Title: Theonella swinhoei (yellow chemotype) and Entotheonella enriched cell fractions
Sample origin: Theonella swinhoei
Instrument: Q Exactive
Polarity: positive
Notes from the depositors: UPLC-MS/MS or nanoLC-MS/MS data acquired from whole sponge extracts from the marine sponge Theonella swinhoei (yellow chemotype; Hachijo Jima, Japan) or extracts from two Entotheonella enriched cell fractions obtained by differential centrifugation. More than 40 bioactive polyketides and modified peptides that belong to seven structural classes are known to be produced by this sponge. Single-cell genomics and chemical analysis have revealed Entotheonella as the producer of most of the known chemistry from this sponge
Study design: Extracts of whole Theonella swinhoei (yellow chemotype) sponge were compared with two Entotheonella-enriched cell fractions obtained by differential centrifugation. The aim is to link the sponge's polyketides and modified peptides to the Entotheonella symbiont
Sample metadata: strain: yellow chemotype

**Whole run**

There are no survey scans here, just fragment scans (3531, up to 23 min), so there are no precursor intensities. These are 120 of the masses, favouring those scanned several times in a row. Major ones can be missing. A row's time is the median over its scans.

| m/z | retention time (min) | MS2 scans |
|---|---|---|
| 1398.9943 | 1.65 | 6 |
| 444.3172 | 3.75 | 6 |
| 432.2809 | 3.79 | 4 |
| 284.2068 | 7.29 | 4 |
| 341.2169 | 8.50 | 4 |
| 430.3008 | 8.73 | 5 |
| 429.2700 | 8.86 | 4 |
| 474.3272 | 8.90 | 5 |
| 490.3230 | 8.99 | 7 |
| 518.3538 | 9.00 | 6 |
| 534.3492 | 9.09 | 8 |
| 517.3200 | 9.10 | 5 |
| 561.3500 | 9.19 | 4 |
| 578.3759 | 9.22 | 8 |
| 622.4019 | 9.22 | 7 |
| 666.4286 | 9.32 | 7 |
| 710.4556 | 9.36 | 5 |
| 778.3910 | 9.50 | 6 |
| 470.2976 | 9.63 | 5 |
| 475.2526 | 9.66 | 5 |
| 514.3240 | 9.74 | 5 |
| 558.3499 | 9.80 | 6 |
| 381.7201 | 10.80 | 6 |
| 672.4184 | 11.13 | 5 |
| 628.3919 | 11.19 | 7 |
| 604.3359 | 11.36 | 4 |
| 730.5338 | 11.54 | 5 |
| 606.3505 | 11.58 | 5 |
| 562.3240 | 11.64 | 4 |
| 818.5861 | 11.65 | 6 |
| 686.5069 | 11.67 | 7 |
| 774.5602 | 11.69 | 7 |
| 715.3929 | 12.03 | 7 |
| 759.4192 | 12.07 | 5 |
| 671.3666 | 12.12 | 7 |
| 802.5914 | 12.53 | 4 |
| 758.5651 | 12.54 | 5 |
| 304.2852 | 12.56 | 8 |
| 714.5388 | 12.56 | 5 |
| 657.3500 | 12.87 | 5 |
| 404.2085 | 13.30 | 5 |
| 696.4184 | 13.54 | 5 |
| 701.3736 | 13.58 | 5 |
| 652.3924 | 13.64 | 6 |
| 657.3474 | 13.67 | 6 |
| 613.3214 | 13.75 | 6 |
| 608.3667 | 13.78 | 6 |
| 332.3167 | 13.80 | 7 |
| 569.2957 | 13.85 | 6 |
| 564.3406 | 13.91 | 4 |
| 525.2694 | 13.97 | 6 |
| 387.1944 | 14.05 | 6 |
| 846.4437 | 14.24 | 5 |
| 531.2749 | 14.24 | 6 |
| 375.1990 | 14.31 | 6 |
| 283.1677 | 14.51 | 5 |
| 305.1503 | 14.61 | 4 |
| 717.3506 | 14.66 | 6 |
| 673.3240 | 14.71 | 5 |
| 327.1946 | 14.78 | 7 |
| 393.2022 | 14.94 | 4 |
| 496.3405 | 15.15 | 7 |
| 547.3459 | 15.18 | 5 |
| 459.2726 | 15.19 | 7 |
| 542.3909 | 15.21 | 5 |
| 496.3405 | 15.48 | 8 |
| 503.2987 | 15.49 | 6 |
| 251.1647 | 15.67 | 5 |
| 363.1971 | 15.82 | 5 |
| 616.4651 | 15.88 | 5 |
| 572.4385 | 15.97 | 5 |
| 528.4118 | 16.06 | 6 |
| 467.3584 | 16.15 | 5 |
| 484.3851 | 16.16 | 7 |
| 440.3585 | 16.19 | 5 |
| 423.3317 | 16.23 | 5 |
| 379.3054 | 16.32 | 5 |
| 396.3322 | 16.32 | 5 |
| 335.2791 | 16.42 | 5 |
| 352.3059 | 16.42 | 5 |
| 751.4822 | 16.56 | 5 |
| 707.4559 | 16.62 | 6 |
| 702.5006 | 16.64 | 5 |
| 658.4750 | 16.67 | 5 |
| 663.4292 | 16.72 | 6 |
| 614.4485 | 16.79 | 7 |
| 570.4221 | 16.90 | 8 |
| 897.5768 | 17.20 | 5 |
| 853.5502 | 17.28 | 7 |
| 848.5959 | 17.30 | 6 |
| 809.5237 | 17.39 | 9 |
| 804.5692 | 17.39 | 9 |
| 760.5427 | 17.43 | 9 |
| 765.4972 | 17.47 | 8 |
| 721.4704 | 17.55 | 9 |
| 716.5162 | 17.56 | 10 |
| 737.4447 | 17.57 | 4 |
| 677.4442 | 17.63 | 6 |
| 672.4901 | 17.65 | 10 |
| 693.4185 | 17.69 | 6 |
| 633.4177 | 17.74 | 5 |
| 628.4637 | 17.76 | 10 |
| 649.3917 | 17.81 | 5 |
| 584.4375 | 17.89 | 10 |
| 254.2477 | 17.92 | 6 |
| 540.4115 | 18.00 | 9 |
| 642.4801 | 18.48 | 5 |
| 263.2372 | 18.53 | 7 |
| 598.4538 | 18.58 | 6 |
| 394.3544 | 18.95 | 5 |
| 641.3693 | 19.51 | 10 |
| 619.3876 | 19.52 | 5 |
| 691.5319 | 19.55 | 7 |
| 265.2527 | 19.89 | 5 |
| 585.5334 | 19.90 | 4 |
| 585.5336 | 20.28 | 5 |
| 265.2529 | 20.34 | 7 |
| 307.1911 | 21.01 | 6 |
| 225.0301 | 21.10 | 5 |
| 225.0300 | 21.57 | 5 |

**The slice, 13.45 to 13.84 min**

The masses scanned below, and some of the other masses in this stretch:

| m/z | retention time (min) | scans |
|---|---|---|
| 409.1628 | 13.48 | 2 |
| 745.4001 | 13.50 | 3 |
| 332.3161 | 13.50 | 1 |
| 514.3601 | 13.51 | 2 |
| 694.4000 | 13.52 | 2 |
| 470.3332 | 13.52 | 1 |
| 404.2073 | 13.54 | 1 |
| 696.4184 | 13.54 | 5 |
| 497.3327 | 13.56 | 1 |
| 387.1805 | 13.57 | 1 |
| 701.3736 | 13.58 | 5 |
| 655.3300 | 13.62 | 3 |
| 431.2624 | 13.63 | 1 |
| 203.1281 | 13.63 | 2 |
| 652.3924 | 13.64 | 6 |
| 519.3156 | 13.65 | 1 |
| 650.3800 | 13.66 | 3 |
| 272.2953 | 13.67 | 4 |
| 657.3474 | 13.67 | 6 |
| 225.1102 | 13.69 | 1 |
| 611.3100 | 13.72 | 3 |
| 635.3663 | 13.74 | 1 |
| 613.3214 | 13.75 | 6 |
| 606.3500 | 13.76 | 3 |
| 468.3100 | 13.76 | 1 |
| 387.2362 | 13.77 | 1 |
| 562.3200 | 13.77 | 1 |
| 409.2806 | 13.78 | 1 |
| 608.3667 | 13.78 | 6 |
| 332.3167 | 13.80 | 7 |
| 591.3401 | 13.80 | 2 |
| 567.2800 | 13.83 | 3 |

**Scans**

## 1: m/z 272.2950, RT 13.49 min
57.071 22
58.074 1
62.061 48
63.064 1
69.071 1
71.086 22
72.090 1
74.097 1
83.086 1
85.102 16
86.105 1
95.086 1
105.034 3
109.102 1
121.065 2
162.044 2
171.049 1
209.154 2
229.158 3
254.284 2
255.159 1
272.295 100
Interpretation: Ion C17H38NO+, likely [M+H]+ of C17H37NO; structure open.
Candidates for C17H37NO [M+H]+, with the chance of each: 0.12 CCCCCCCCCCCCCC(C)NCCO (in silico); 0.10 2-pentadecoxyethanamine, CCCCCCCCCCCCCCCOCCN; 0.78 something else
Fragment ions: 57.071 C4H9+; 62.061 C2H8NO+; 71.086 C5H11+; 85.102 C6H13+; 272.295 C17H38NO+ precursor

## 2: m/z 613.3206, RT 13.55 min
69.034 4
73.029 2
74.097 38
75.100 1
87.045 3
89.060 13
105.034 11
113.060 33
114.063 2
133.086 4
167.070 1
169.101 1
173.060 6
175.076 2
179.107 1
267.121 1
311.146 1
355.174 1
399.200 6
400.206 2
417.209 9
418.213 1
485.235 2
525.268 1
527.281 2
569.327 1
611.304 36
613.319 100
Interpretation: Low-mass fragments fit 89.060 C4H9O2+, 87.045 C4H7O2+, 74.097 C4H12N+, 73.029 C3H5O2+, 69.034 C4H5O+.

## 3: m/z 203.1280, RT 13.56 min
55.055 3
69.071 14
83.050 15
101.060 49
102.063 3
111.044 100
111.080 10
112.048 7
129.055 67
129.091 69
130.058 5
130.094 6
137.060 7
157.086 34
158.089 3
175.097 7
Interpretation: Tentatively Diethyl adipate, CCOC(=O)CCCCC(=O)OCC (C10H18O4, [M+H]+).
Candidates for C10H18O4 [M+H]+, with the chance of each: 0.58 Diethyl adipate, CCOC(=O)CCCCC(=O)OCC; 0.42 something else
Fragment ions: 69.071 C5H9+; 83.050 C5H7O+; 101.060 C5H9O2+; 111.044 C6H7O2+; 111.080 C7H11O+ loss of C3H8O3; 129.055 C6H9O3+ loss of C4H10O; 129.091 C7H13O2+ loss of C3H6O2; 137.060 C8H9O2+; 157.086 C8H13O3+ loss of C2H6O; 175.097 C8H15O4+ loss of C2H4

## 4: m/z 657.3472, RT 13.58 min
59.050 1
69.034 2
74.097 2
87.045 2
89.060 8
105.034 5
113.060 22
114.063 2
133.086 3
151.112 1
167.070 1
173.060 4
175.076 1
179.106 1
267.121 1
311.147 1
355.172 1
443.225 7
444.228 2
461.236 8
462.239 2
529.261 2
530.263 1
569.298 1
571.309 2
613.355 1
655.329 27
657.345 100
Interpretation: Low-mass fragments fit 89.060 C4H9O2+, 87.045 C4H7O2+, 74.097 C4H12N+, 69.034 C4H5O+.

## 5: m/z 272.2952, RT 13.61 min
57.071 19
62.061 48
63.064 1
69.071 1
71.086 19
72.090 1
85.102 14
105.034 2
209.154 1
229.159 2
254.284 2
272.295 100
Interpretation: Ion C17H38NO+, likely [M+H]+ of C17H37NO; structure open.
Candidates for C17H37NO [M+H]+, with the chance of each: 0.12 CCCCCCCCCCCCCC(C)NCCO (in silico); 0.10 2-pentadecoxyethanamine, CCCCCCCCCCCCCCCOCCN; 0.78 something else
Fragment ions: 57.071 C4H9+; 62.061 C2H8NO+; 71.086 C5H11+; 85.102 C6H13+; 254.284 C17H36N+ loss of H2O; 272.295 C17H38NO+ precursor

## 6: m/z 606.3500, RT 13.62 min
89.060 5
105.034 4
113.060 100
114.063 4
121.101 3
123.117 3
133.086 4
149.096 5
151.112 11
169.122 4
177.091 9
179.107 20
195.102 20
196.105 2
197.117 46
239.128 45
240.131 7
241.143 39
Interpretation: Formula candidates: C29H52NO12+ 0.57. Assuming C29H52NO12+: assigned product ions: 241.143 C13H21O4+, 239.128 C13H19O4+, 197.117 C11H17O3+, 195.102 C11H15O3+, 179.107 C11H15O2+, 177.091 C11H13O2+, 169.122 C10H17O2+, 151.112 C10H15O+, 149.096 C10H13O+, 113.060 C6H9O2+, 89.060 C4H9O2+.

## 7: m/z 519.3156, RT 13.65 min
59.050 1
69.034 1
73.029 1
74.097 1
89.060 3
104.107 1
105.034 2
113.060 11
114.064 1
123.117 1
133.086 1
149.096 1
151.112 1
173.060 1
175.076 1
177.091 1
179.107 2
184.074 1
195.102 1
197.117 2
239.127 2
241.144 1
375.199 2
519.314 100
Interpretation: Best ion formula, uncertain: C24H48NaO10+. Another ion of the same compound would help confirm this.
Fragment ions: 59.050 C3H7O+; 69.034 C4H5O+; 73.029 C3H5O2+; 89.060 C4H9O2+; 105.034 C7H5O+; 113.060 C6H9O2+; 123.117 C9H15+; 149.096 C10H13O+; 151.112 C10H15O+; 173.060 C11H9O2+; 175.076 C11H11O2+; 177.091 C11H13O2+; 179.107 C11H15O2+; 195.102 C11H15O3+; 197.117 C11H17O3+; 239.127 C11H20NaO4+; 241.144 C13H21O4+; 375.199 C16H32NaO8+; 519.314 C24H48NaO10+ precursor

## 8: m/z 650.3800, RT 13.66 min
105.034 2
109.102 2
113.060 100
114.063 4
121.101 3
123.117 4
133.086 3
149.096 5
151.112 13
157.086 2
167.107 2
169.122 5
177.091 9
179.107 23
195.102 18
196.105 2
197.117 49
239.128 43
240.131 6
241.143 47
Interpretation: Ion C31H56NO13+, likely [M+NH4]+ of C31H52O13; structure open.
Fragment ions: 113.060 C6H9O2+; 149.096 C10H13O+; 151.112 C10H15O+; 169.122 C10H17O2+; 177.091 C11H13O2+; 179.107 C11H15O2+; 195.102 C11H15O3+; 197.117 C11H17O3+; 239.128 C13H19O4+; 241.143 C13H21O4+

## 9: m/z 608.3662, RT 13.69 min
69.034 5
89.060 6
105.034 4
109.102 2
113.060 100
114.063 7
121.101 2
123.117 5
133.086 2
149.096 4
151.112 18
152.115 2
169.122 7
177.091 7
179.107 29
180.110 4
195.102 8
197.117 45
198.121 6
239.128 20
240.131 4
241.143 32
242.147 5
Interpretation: Best ion formula, uncertain: C29H54NO12+.
Fragment ions: 69.034 C4H5O+; 89.060 C4H9O2+; 113.060 C6H9O2+; 123.117 C9H15+; 149.096 C10H13O+; 151.112 C10H15O+; 169.122 C10H17O2+; 177.091 C11H13O2+; 179.107 C11H15O2+; 195.102 C11H15O3+; 197.117 C11H17O3+; 239.128 C13H19O4+; 241.143 C13H21O4+

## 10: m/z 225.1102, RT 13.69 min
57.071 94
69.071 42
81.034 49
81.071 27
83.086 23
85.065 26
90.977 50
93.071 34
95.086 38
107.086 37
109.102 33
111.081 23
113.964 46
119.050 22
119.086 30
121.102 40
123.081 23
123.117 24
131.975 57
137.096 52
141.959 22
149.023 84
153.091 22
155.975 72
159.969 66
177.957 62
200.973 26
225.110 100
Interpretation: Elutes with scan 3, and together they fit one molecule, C10H18O4, as [M+H]+ there and [M+Na]+ here. Without that clue: Low-mass fragments fit 123.117 C9H15+, 109.102 C8H13+, 95.086 C7H11+, 85.065 C5H9O+, 83.086 C6H11+, 81.071 C6H9+, 69.071 C5H9+, 57.071 C4H9+.

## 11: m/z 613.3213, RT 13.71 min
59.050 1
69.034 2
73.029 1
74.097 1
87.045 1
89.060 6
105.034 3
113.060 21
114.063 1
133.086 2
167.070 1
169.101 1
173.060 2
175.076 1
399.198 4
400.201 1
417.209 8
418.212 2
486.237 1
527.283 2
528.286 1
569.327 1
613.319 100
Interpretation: Low-mass fragments fit 89.060 C4H9O2+, 87.045 C4H7O2+, 73.029 C3H5O2+, 69.034 C4H5O+.

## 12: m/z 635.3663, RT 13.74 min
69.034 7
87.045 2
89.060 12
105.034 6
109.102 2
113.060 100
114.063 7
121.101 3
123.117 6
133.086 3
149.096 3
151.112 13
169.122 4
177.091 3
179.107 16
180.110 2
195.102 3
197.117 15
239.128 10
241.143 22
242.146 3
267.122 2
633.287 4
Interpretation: Low-mass fragments fit 123.117 C9H15+, 89.060 C4H9O2+, 69.034 C4H5O+. Formula candidates: C31H55O13+ 0.21.

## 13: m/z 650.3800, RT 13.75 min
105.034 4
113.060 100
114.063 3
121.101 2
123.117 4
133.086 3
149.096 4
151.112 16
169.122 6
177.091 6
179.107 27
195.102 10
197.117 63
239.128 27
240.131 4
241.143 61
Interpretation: Ion C31H56NO13+, likely [M+NH4]+ of C31H52O13; structure open.
Fragment ions: 113.060 C6H9O2+; 151.112 C10H15O+; 169.122 C10H17O2+; 177.091 C11H13O2+; 179.107 C11H15O2+; 195.102 C11H15O3+; 197.117 C11H17O3+; 239.128 C13H19O4+; 241.143 C13H21O4+

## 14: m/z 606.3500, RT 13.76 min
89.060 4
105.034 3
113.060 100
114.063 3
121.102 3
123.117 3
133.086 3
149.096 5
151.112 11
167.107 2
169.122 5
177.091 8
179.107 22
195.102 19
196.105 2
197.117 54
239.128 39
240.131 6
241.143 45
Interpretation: Formula candidates: C29H52NO12+ 0.57. Assuming C29H52NO12+: peaks explained: 241.143 C13H21O4+, 239.128 C13H19O4+, 197.117 C11H17O3+, 195.102 C11H15O3+, 179.107 C11H15O2+, 177.091 C11H13O2+, 169.122 C10H17O2+, 151.112 C10H15O+, 149.096 C10H13O+, 113.060 C6H9O2+, 89.060 C4H9O2+.

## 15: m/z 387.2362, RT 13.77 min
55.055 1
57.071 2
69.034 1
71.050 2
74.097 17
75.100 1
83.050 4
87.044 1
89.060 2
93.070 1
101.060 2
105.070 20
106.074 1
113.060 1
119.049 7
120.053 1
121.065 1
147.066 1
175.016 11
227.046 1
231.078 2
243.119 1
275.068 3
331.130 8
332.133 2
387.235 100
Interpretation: Low-mass fragments fit 105.070 C8H9+, 101.060 C5H9O2+, 93.070 C7H9+, 89.060 C4H9O2+, 87.044 C4H7O2+, 83.050 C5H7O+, 74.097 C4H12N+, 71.050 C4H7O+, 57.071 C4H9+.

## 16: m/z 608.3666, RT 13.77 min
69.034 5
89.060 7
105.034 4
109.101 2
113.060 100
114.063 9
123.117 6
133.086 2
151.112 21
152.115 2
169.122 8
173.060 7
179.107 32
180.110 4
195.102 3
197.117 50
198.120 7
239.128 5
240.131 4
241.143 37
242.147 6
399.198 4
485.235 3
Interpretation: Best ion formula, uncertain: C29H54NO12+.
Fragment ions: 69.034 C4H5O+; 89.060 C4H9O2+; 105.034 C7H5O+; 113.060 C6H9O2+; 123.117 C9H15+; 151.112 C10H15O+; 169.122 C10H17O2+; 173.060 C11H9O2+; 179.107 C11H15O2+; 197.117 C11H17O3+; 239.128 C13H19O4+; 241.143 C13H21O4+

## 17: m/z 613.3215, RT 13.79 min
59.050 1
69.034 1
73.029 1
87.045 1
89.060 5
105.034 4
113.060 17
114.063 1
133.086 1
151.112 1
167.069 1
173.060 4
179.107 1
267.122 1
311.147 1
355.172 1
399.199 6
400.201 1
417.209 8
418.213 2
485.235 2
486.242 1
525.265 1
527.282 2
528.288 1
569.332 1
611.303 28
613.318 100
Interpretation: Low-mass fragments fit 89.060 C4H9O2+, 69.034 C4H5O+.

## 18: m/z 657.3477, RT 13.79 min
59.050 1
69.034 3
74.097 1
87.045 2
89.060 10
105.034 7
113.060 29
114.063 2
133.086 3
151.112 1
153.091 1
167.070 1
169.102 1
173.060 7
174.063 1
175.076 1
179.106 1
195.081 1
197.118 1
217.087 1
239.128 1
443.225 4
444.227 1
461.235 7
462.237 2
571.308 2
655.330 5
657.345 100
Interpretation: Low-mass fragments fit 89.060 C4H9O2+, 87.045 C4H7O2+, 69.034 C4H5O+.

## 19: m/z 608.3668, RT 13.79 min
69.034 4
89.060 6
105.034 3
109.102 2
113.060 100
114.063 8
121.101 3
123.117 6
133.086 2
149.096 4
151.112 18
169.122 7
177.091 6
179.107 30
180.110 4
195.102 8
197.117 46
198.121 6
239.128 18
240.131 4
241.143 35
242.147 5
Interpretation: Best ion formula, uncertain: C29H54NO12+.
Fragment ions: 69.034 C4H5O+; 89.060 C4H9O2+; 113.060 C6H9O2+; 123.117 C9H15+; 149.096 C10H13O+; 151.112 C10H15O+; 169.122 C10H17O2+; 177.091 C11H13O2+; 179.107 C11H15O2+; 195.102 C11H15O3+; 197.117 C11H17O3+; 239.128 C13H19O4+; 241.143 C13H21O4+

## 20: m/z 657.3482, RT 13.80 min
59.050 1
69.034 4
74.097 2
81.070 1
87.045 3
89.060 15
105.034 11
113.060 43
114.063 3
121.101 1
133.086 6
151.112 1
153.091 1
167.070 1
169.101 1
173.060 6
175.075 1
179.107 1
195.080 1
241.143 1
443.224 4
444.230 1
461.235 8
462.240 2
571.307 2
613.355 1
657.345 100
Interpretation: Low-mass fragments fit 89.060 C4H9O2+, 87.045 C4H7O2+, 74.097 C4H12N+, 69.034 C4H5O+.

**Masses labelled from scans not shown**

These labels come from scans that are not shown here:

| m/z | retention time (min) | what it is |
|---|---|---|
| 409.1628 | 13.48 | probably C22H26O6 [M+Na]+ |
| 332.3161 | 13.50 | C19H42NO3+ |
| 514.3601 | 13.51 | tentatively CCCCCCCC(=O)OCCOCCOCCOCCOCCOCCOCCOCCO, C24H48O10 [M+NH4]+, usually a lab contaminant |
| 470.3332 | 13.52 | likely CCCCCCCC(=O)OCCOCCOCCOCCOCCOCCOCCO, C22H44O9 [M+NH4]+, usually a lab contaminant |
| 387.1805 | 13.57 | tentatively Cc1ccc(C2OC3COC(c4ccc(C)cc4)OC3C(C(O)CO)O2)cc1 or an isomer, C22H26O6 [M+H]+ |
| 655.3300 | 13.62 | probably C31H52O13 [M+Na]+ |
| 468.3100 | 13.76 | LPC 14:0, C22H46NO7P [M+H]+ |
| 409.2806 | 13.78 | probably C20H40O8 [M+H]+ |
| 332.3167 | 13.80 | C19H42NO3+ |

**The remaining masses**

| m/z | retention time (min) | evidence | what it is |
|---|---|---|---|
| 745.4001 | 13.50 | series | probably a PEG-type polymer or detergent, in a series 44.026 Da apart in neutral mass |
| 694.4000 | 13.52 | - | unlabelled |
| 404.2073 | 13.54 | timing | probably [M+NH4]+ of the molecule that gives 387.1805 (C22H26O6) |
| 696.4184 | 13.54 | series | probably a PEG-type polymer or detergent, in a series 44.026 Da apart in neutral mass |
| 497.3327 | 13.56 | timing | probably [M+H]+ of the molecule that gives 514.3601 (tentatively CCCCCCCC(=O)OCCOCCOCCOCCOCCOCCOCCOCCO), usually a lab contaminant |
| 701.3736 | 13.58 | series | probably a PEG-type polymer or detergent, in a series 44.026 Da apart in neutral mass |
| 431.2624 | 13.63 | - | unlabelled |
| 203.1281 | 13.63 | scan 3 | tentatively Diethyl adipate, C10H18O4 [M+H]+, usually a lab contaminant |
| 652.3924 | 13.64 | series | probably a PEG-type polymer or detergent, in a series 44.026 Da apart in neutral mass |
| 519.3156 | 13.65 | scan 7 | tentatively C24H48NaO10+ |
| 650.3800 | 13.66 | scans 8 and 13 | probably C31H52O13 [M+NH4]+ |
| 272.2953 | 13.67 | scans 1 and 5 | probably C17H37NO [M+H]+ |
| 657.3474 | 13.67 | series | probably a PEG-type polymer or detergent, in a series 44.026 Da apart in neutral mass |
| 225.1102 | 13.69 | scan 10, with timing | probably [M+Na]+ of the molecule that gives 203.1281 (tentatively Diethyl adipate), usually a lab contaminant |
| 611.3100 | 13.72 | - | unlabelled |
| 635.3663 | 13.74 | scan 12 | unlabelled |
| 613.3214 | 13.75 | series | probably a PEG-type polymer or detergent, in a series 44.026 Da apart in neutral mass |
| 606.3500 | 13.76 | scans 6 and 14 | unlabelled |
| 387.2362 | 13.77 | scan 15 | unlabelled |
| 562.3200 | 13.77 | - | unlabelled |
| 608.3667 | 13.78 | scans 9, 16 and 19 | tentatively C29H54NO12+, in a PEG-type series, so probably a contaminant |
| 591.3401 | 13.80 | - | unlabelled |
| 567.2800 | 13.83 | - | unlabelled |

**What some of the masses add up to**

- At 13.51 min, 2 masses probably come from one molecule, tentatively CCCCCCCC(=O)OCCOCCOCCOCCOCCOCCOCCOCCO (C24H48O10), usually a lab contaminant: 514.3601 [M+NH4]+ and 497.3327 [M+H]+.
- At 13.57 min, 2 masses probably come from one molecule, tentatively Cc1ccc(C2OC3COC(c4ccc(C)cc4)OC3C(C(O)CO)O2)cc1 or an isomer (C22H26O6): 387.1805 [M+H]+ and 404.2073 [M+NH4]+.
- At 13.63 min, 2 masses probably come from one molecule, tentatively Diethyl adipate (C10H18O4), usually a lab contaminant: 203.1281 [M+H]+ and 225.1102 [M+Na]+.